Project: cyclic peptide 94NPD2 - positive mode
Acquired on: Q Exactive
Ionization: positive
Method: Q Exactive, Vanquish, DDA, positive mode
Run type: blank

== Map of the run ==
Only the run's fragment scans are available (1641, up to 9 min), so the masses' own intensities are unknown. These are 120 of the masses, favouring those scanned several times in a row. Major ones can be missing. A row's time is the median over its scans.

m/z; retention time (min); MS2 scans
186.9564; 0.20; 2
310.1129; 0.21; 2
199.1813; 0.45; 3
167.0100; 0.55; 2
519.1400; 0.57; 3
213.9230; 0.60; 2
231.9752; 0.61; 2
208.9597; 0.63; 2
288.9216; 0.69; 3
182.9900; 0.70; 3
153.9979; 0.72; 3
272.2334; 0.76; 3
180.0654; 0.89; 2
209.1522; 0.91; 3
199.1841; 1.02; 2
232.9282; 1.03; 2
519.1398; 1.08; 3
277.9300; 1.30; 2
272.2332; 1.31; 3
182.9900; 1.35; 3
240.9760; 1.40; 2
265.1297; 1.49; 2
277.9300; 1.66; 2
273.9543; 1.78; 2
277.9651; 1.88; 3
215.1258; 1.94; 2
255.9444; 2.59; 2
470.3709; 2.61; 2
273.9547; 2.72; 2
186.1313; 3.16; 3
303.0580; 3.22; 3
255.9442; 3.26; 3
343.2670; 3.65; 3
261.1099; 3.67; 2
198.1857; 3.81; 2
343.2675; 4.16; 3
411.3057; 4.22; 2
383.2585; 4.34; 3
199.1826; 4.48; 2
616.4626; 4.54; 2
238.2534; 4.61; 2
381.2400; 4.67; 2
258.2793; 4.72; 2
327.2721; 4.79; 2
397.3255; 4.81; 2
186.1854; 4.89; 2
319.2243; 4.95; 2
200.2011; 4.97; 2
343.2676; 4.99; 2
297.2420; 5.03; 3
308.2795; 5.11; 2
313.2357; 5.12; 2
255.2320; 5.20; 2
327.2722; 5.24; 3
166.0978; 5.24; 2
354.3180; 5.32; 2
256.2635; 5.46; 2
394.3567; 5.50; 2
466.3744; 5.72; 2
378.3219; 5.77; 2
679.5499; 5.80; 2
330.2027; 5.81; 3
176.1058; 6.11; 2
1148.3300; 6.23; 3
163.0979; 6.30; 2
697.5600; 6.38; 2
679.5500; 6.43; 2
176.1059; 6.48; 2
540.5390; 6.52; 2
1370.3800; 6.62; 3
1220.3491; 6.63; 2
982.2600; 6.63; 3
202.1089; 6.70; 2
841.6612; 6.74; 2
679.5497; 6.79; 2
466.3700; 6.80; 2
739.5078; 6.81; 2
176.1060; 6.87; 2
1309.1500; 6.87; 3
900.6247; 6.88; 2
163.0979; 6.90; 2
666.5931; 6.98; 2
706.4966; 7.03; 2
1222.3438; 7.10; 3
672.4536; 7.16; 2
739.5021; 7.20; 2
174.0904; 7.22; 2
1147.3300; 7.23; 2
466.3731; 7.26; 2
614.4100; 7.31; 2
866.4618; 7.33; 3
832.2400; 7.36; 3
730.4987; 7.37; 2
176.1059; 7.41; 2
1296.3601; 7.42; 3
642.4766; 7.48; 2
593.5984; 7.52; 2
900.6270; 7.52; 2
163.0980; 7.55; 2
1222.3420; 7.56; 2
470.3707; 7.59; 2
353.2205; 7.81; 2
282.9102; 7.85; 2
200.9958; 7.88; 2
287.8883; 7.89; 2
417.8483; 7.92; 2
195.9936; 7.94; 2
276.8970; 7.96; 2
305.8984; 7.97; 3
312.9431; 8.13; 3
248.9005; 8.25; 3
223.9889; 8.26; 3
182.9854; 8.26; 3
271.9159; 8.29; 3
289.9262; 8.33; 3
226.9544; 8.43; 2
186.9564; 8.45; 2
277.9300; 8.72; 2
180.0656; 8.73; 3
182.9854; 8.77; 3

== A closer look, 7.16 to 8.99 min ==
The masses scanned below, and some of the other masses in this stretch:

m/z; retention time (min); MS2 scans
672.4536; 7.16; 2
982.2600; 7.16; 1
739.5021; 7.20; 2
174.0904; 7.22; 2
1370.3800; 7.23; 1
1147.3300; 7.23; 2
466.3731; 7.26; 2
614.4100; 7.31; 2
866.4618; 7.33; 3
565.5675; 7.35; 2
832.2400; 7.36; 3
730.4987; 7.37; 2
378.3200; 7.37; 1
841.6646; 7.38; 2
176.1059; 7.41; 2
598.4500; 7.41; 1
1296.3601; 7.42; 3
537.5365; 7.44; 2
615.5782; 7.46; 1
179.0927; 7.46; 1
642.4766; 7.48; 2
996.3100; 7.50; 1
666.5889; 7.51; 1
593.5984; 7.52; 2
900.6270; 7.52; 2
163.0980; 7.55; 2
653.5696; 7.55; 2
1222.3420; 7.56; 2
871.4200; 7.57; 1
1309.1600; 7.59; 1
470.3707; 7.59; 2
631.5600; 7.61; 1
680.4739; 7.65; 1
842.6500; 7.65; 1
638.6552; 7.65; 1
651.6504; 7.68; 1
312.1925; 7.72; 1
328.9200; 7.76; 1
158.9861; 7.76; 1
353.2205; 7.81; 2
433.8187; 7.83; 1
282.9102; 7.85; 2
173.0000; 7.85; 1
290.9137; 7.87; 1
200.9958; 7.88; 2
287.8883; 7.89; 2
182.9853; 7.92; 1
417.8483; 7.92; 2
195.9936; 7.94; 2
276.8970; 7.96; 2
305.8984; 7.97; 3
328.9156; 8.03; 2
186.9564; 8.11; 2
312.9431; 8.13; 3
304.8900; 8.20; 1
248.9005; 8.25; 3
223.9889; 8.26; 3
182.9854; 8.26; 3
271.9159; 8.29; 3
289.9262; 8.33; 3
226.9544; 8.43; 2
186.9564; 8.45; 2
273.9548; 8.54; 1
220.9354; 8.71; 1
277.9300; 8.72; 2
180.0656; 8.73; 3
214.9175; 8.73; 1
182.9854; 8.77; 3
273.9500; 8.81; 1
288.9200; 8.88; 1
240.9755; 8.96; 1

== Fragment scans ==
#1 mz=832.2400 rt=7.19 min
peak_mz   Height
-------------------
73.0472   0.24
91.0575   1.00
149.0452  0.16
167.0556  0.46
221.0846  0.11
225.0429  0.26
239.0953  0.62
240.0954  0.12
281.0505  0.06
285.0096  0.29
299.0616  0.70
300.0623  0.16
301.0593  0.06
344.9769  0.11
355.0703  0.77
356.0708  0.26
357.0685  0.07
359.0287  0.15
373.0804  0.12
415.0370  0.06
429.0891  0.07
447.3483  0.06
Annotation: Likely siloxane background ion.

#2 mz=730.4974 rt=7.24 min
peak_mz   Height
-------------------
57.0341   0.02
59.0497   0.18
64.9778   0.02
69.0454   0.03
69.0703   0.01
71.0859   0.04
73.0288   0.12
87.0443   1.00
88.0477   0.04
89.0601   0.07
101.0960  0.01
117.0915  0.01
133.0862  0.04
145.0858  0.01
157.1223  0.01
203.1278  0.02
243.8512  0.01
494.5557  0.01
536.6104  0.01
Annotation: Tentative composition C35H72NO14+.
Assigned peaks: 59.0497: C3H7O+ | 71.0859: C5H11+ | 73.0288: C3H5O2+ | 87.0443: C4H7O2+ | 89.0601: C4H9O2+ | 133.0862: C6H13O3+

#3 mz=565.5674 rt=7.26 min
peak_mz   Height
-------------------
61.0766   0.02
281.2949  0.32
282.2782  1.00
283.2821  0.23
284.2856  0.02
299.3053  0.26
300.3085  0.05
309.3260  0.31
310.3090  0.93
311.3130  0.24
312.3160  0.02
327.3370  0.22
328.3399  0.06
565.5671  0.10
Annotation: Likely N-[2-(hexadecanoylamino)ethyl]octadecanamide, CCCCCCCCCCCCCCCCCC(=O)NCCNC(=O)CCCCCCCCCCCCCCC or a close isomer (C36H72N2O2, [M+H]+). Likely class: Fatty Acyls.
Assigned peaks: 281.2949: C18H37N2+ | 282.2782: C18H36NO+ | 299.3053: C18H39N2O+ | 309.3260: C20H41N2+ | 310.3090: C20H40NO+ | 327.3370: C20H43N2O+ | 565.5671: precursor

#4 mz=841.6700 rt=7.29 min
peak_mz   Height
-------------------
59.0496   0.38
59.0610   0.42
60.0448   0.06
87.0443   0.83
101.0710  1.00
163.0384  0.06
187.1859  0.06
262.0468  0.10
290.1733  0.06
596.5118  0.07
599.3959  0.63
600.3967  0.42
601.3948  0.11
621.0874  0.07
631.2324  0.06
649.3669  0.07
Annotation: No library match. Formula: undetermined. Low-mass fragments fit 101.0710 C4H9N2O+, 87.0443 C4H7O2+, 60.0448 C2H6NO+, 59.0610 C2H7N2+, 59.0496 C3H7O+.

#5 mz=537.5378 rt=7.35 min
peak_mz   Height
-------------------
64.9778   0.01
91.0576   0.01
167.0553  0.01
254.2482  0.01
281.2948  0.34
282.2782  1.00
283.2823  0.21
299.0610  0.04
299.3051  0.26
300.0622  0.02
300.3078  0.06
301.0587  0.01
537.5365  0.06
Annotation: Tentatively N-[2-(hexadecanoylamino)ethyl]hexadecanamide, CCCCCCCCCCCCCCCC(=O)NCCNC(=O)CCCCCCCCCCCCCCC or a related isomer (C34H68N2O2, [M+H]+). Likely class: Fatty Acyls.
Assigned peaks: 281.2948: C18H37N2+ | 282.2782: C18H36NO+ | 299.3051: C18H39N2O+ | 537.5365: precursor

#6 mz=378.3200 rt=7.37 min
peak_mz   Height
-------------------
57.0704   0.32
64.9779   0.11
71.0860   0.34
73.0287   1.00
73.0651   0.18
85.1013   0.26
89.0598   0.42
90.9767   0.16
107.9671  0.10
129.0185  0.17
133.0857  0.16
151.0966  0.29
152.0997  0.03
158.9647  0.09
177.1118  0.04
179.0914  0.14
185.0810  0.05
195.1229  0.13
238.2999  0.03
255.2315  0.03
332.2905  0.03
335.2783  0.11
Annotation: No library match. Tentative formulas, best first: C20H44NO5+ 0.29. Low-mass fragments fit 89.0598 C4H9O2+, 85.1013 C6H13+, 73.0287 C3H5O2+, 71.0860 C5H11+, 57.0704 C4H9+.

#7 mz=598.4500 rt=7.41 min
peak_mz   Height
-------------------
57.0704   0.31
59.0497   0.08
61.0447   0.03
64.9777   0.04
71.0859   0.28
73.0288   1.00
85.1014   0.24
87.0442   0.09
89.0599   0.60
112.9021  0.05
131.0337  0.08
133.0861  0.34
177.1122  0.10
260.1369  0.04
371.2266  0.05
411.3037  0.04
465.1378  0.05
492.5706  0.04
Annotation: Tentative composition C30H64NO10+.
Assigned peaks: 57.0704: C4H9+ | 59.0497: C3H7O+ | 71.0859: C5H11+ | 73.0288: C3H5O2+ | 85.1014: C6H13+ | 87.0442: C4H7O2+ | 89.0599: C4H9O2+ | 131.0337: C5H7O4+ | 133.0861: C6H13O3+ | 177.1122: C8H17O4+ | 371.2266: C16H35O9+
Candidates for C30H60O10 [M+NH4]+, with the chance of each: CCCCCCCCCCCCCC(=O)OCCOCCOCCOCCOCCOCCOCCOCCO (0.12) | CCCCCCCCCCCCOCCOCCOCCOCCOCCOCCOCCOCCOC(C)=O (0.03) | not listed (0.85)

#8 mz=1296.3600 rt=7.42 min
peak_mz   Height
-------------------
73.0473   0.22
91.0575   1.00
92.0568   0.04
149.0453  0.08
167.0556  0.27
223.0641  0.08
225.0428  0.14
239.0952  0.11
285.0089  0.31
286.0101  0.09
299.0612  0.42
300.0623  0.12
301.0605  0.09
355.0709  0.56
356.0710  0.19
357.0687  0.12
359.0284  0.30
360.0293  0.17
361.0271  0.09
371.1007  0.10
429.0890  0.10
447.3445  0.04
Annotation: Likely siloxane background ion.

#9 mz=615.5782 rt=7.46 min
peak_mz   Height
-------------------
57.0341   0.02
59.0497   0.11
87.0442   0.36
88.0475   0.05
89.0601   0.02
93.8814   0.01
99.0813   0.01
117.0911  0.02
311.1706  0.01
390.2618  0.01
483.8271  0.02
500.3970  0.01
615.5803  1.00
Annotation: Likely CCCCCCCCCCCCCCCCCC(=O)NCCNC(=O)CCCCCCCCCCCCCCCCC or a close isomer (C38H76N2O2, [M+Na]+). Likely class: Fatty Acyls. Another ion of the same compound would help confirm this.
Assigned peaks: 57.0341: C3H5O+ | 59.0497: C3H7O+ | 87.0442: C4H7O2+ | 117.0911: C6H13O2+ | 615.5803: precursor

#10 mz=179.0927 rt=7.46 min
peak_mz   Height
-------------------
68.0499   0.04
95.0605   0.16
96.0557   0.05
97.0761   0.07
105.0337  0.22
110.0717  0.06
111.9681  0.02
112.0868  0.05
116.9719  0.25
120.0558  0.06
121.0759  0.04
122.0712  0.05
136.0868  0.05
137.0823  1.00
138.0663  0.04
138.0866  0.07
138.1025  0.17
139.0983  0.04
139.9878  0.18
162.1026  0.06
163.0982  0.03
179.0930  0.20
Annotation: Likely formula C8H10N4O ([M+H]+, ion C8H11N4O+).
Assigned peaks: 95.0605: C5H7N2+ (loss of C3H4N2O) | 96.0557: C4H6N3+ (loss of C4H5NO) | 97.0761: C5H9N2+ (loss of C3H2N2O) | 110.0717: C5H8N3+ (loss of C3H3NO) | 112.0868: C5H10N3+ (loss of C3HNO) | 120.0558: C6H6N3+ (loss of C2H5NO) | 122.0712: C6H8N3+ (loss of C2H3NO) | 136.0868: C7H10N3+ (loss of HNCO) | 137.0823: C6H9N4+ (loss of C2H2O) | 138.0663: C6H8N3O+ (loss of C2H3N) | 179.0930: precursor

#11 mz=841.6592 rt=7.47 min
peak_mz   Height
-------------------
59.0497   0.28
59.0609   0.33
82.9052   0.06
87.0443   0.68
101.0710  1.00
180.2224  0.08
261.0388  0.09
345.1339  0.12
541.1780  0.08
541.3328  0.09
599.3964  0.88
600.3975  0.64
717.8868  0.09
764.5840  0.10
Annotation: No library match. Formula: undetermined. Low-mass fragments fit 101.0710 C4H9N2O+, 87.0443 C4H7O2+, 59.0609 C2H7N2+, 59.0497 C3H7O+.

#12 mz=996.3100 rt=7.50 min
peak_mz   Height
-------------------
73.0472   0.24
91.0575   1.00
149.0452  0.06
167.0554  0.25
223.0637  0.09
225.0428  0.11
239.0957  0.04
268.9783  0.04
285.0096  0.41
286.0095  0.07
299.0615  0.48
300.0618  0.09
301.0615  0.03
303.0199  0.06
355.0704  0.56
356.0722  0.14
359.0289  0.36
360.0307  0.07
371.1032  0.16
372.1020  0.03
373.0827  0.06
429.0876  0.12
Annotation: Likely siloxane background ion.

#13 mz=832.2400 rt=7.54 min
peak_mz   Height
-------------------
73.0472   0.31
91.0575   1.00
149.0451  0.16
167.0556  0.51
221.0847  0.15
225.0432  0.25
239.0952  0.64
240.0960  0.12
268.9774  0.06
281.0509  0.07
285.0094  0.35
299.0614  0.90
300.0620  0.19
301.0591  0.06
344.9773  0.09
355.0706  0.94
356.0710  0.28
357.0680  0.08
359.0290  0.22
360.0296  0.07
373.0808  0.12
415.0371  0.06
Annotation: Likely siloxane background ion.

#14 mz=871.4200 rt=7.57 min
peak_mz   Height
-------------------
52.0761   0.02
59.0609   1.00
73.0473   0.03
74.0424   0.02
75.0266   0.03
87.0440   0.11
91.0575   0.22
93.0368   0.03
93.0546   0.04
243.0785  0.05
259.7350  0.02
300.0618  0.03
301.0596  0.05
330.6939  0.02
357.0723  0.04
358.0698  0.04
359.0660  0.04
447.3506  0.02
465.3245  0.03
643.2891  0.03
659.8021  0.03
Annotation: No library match. Formula: undetermined. Low-mass fragments fit 87.0440 C4H7O2+, 59.0609 C2H7N2+.

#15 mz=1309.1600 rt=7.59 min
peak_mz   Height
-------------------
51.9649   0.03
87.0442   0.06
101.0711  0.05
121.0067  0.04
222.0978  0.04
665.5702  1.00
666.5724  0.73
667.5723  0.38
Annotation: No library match. Formula: undetermined. Low-mass fragments fit 101.0711 C4H9N2O+, 87.0442 C4H7O2+.

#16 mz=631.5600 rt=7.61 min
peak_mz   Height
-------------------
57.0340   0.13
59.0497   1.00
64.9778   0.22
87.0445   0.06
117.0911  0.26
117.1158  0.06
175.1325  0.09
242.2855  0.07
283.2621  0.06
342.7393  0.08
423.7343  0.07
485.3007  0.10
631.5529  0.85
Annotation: Tentative composition C38H76KN2O2+. Another ion of the same compound would help confirm this.
Assigned peaks: 57.0340: C3H5O+ | 59.0497: C3H7O+ | 64.9778: C2H2K+ | 87.0445: C4H7O2+ | 117.0911: C6H13O2+ | 242.2855: C16H36N+ | 283.2621: C18H35O2+ | 631.5529: precursor

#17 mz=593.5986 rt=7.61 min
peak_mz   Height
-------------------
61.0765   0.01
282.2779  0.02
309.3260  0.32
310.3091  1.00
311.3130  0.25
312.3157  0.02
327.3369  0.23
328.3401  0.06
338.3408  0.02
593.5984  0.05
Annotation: Comes out with scan 9, and together they fit one molecule, C38H76N2O2, as [M+Na]+ there and [M+H]+ here. Tentatively CCCCCCCCCCCCCCCCCC(=O)NCCNC(=O)CCCCCCCCCCCCCCCCC or a related isomer (C38H76N2O2, [M+H]+). Likely class: Fatty Acyls.
Assigned peaks: 309.3260: C20H41N2+ | 310.3091: C20H40NO+ | 327.3369: C20H43N2O+ | 593.5984: precursor

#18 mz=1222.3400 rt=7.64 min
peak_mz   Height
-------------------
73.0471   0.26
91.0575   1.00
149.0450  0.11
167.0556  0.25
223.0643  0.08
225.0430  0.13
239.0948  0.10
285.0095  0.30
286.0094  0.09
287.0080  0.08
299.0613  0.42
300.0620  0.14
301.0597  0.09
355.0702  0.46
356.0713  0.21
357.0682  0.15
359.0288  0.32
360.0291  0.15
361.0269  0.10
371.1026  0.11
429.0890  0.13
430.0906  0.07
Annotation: Likely siloxane background ion.

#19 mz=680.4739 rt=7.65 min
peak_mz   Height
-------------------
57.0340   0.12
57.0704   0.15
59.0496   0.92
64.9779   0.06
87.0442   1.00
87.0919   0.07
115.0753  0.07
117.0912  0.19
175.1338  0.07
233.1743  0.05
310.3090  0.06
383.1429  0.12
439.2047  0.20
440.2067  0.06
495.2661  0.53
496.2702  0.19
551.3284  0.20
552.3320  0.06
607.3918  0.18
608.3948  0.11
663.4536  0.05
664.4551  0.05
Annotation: Tentative composition C42H67NO4P+.
Assigned peaks: 57.0340: C3H5O+ | 57.0704: C4H9+ | 59.0496: C3H7O+ | 310.3090: C20H40NO+ | 383.1429: C22H24O4P+ | 439.2047: C26H32O4P+ | 495.2661: C30H40O4P+ (loss of C12H27N) | 551.3284: C34H48O4P+ (loss of C8H19N) | 607.3918: C38H56O4P+ (loss of C4H11N) | 663.4536: C42H64O4P+ (loss of NH3) | 664.4551: C41H63NO4P+ (loss of CH4)
Candidates for C42H63O4P [M+NH4]+, with the chance of each: Tris(2,4-di-tert-butylphenyl)phosphate, CC(C)(C)c1ccc(OP(=O)(Oc2ccc(C(C)(C)C)cc2C(C)(C)C)Oc2ccc(C(C)(C)C)cc2C(C)(C)C)c(C(C)(C)C)c1 (0.24) | tris(3,5-ditert-butylphenyl) phosphate, CC(C)(C)c1cc(OP(=O)(Oc2cc(C(C)(C)C)cc(C(C)(C)C)c2)Oc2cc(C(C)(C)C)cc(C(C)(C)C)c2)cc(C(C)(C)C)c1 (0.07) | tris(2,5-ditert-butylphenyl) phosphate, CC(C)(C)c1ccc(C(C)(C)C)c(OP(=O)(Oc2cc(C(C)(C)C)ccc2C(C)(C)C)Oc2cc(C(C)(C)C)ccc2C(C)(C)C)c1 (0.04) | not listed (0.65)

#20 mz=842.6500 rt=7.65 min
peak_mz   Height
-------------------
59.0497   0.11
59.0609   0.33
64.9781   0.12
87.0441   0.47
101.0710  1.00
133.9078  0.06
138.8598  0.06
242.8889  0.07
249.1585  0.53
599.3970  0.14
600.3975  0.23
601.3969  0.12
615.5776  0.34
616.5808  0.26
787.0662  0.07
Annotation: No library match. Formula: undetermined. Low-mass fragments fit 101.0710 C4H9N2O+, 87.0441 C4H7O2+, 59.0609 C2H7N2+, 59.0497 C3H7O+.

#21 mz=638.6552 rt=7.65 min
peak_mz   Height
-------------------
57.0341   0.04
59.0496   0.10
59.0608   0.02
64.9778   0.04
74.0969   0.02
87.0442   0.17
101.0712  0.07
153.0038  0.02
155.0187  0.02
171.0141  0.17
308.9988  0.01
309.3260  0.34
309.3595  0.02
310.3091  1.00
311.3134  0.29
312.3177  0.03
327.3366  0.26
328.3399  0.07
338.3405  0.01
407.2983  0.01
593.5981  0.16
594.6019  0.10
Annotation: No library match. Formula: undetermined. Mass differences fit C2H7N to 593.5981. Low-mass fragments fit 101.0712 C4H9N2O+, 87.0442 C4H7O2+, 59.0496 C3H7O+.

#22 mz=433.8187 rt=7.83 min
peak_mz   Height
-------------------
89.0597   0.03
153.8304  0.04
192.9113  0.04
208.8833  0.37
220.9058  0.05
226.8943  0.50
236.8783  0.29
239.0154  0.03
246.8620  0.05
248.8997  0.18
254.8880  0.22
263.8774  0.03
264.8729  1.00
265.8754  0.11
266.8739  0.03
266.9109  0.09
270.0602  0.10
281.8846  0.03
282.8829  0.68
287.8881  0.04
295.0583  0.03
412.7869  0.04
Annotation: Likely inorganic or metal-containing ion.

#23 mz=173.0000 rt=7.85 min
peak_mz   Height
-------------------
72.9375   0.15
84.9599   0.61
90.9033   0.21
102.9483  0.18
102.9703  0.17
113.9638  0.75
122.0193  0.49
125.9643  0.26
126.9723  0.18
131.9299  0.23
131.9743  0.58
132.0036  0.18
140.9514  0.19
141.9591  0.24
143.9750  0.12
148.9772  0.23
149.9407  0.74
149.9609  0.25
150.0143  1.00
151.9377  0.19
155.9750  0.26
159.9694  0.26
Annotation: Likely inorganic or metal-containing ion.

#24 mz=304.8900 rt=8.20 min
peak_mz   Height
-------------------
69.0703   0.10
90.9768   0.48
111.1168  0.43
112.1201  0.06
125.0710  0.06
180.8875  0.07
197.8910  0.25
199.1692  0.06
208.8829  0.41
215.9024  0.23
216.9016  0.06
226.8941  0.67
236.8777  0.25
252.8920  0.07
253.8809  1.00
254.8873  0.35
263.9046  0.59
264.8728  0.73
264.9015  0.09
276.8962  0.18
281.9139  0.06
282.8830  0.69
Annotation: Likely inorganic or metal-containing ion.

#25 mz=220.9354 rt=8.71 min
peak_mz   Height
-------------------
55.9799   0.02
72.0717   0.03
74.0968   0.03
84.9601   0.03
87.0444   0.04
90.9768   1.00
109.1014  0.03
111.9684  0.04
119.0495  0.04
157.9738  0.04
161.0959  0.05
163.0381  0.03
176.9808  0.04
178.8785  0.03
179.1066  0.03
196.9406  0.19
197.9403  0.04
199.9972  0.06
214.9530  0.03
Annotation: Likely inorganic or metal-containing ion.

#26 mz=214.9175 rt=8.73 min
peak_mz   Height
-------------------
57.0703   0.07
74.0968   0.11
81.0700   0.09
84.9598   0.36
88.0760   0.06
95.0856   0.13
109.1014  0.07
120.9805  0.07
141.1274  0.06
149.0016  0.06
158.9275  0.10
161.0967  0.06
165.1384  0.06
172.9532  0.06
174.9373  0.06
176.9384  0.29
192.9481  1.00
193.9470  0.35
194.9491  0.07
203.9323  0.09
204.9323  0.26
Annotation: Likely inorganic or metal-containing ion.

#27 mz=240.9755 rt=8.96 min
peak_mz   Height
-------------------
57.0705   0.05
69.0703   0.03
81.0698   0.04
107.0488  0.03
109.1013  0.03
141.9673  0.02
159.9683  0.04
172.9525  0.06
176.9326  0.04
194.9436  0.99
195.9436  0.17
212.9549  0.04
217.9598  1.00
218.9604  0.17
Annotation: Likely inorganic or metal-containing ion.

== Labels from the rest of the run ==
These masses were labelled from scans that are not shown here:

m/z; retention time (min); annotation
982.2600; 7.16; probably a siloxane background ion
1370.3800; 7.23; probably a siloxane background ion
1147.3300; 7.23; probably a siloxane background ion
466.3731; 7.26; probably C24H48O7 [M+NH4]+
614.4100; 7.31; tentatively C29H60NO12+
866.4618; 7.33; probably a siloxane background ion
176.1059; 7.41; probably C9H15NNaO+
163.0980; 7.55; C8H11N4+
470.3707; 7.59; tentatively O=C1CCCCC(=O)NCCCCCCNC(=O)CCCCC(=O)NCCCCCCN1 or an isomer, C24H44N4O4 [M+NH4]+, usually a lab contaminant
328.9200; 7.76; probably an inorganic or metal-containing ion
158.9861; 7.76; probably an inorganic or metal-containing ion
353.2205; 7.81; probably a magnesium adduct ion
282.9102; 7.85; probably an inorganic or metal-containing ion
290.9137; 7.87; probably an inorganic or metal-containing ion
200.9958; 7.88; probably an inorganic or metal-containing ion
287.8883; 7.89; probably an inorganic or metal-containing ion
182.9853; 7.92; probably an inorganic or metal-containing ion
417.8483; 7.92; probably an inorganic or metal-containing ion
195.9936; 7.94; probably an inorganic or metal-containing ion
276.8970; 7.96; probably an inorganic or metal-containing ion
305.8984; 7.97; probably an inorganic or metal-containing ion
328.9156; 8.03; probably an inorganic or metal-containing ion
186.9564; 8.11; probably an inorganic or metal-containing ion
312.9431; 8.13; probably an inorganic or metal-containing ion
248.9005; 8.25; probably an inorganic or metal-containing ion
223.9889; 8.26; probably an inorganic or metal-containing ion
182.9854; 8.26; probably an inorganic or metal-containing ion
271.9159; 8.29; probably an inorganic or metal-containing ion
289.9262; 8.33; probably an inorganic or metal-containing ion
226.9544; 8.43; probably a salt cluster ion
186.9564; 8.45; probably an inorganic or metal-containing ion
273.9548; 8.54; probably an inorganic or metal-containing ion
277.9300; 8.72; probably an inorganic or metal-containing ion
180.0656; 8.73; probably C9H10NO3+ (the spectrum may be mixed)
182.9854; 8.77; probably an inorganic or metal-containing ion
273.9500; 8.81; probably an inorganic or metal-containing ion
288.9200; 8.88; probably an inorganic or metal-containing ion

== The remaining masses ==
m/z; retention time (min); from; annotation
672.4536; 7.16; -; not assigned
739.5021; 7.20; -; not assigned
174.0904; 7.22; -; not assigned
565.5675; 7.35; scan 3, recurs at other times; likely N-[2-(hexadecanoylamino)ethyl]octadecanamide or an isomer, C36H72N2O2 [M+H]+, usually a lab contaminant (perhaps background, or a peak's tail)
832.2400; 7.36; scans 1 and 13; probably a siloxane background ion
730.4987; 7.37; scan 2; tentatively C35H72NO14+
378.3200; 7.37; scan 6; not assigned
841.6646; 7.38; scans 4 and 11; not assigned
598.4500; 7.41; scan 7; tentatively C30H64NO10+
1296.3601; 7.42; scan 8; probably a siloxane background ion
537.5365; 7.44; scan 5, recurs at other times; tentatively N-[2-(hexadecanoylamino)ethyl]hexadecanamide or an isomer, C34H68N2O2 [M+H]+, usually a lab contaminant (perhaps background, or a peak's tail)
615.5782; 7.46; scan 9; likely CCCCCCCCCCCCCCCCCC(=O)NCCNC(=O)CCCCCCCCCCCCCCCCC or an isomer, C38H76N2O2 [M+Na]+, usually a lab contaminant
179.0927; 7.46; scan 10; probably C8H10N4O [M+H]+
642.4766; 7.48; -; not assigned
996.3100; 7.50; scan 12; probably a siloxane background ion
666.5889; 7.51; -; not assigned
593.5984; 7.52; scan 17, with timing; probably [M+H]+ of the molecule that gives 615.5782 (C38H76N2O2), usually a lab contaminant
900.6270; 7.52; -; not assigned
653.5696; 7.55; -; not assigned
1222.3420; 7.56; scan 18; probably a siloxane background ion
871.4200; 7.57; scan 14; not assigned
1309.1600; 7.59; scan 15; not assigned
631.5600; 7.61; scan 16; tentatively C38H76KN2O2+
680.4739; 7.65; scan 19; tentatively C42H67NO4P+
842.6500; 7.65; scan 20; not assigned
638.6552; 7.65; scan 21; not assigned
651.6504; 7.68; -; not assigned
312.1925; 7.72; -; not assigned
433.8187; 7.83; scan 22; probably an inorganic or metal-containing ion
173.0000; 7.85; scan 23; probably an inorganic or metal-containing ion
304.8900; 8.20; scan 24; probably an inorganic or metal-containing ion
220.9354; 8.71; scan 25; probably an inorganic or metal-containing ion
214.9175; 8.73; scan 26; probably an inorganic or metal-containing ion
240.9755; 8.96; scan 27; probably an inorganic or metal-containing ion

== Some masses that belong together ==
- At 7.46 min, 2 masses probably come from one molecule, likely CCCCCCCCCCCCCCCCCC(=O)NCCNC(=O)CCCCCCCCCCCCCCCCC or an isomer (C38H76N2O2), usually a lab contaminant: 615.5782 [M+Na]+ and 593.5984 [M+H]+.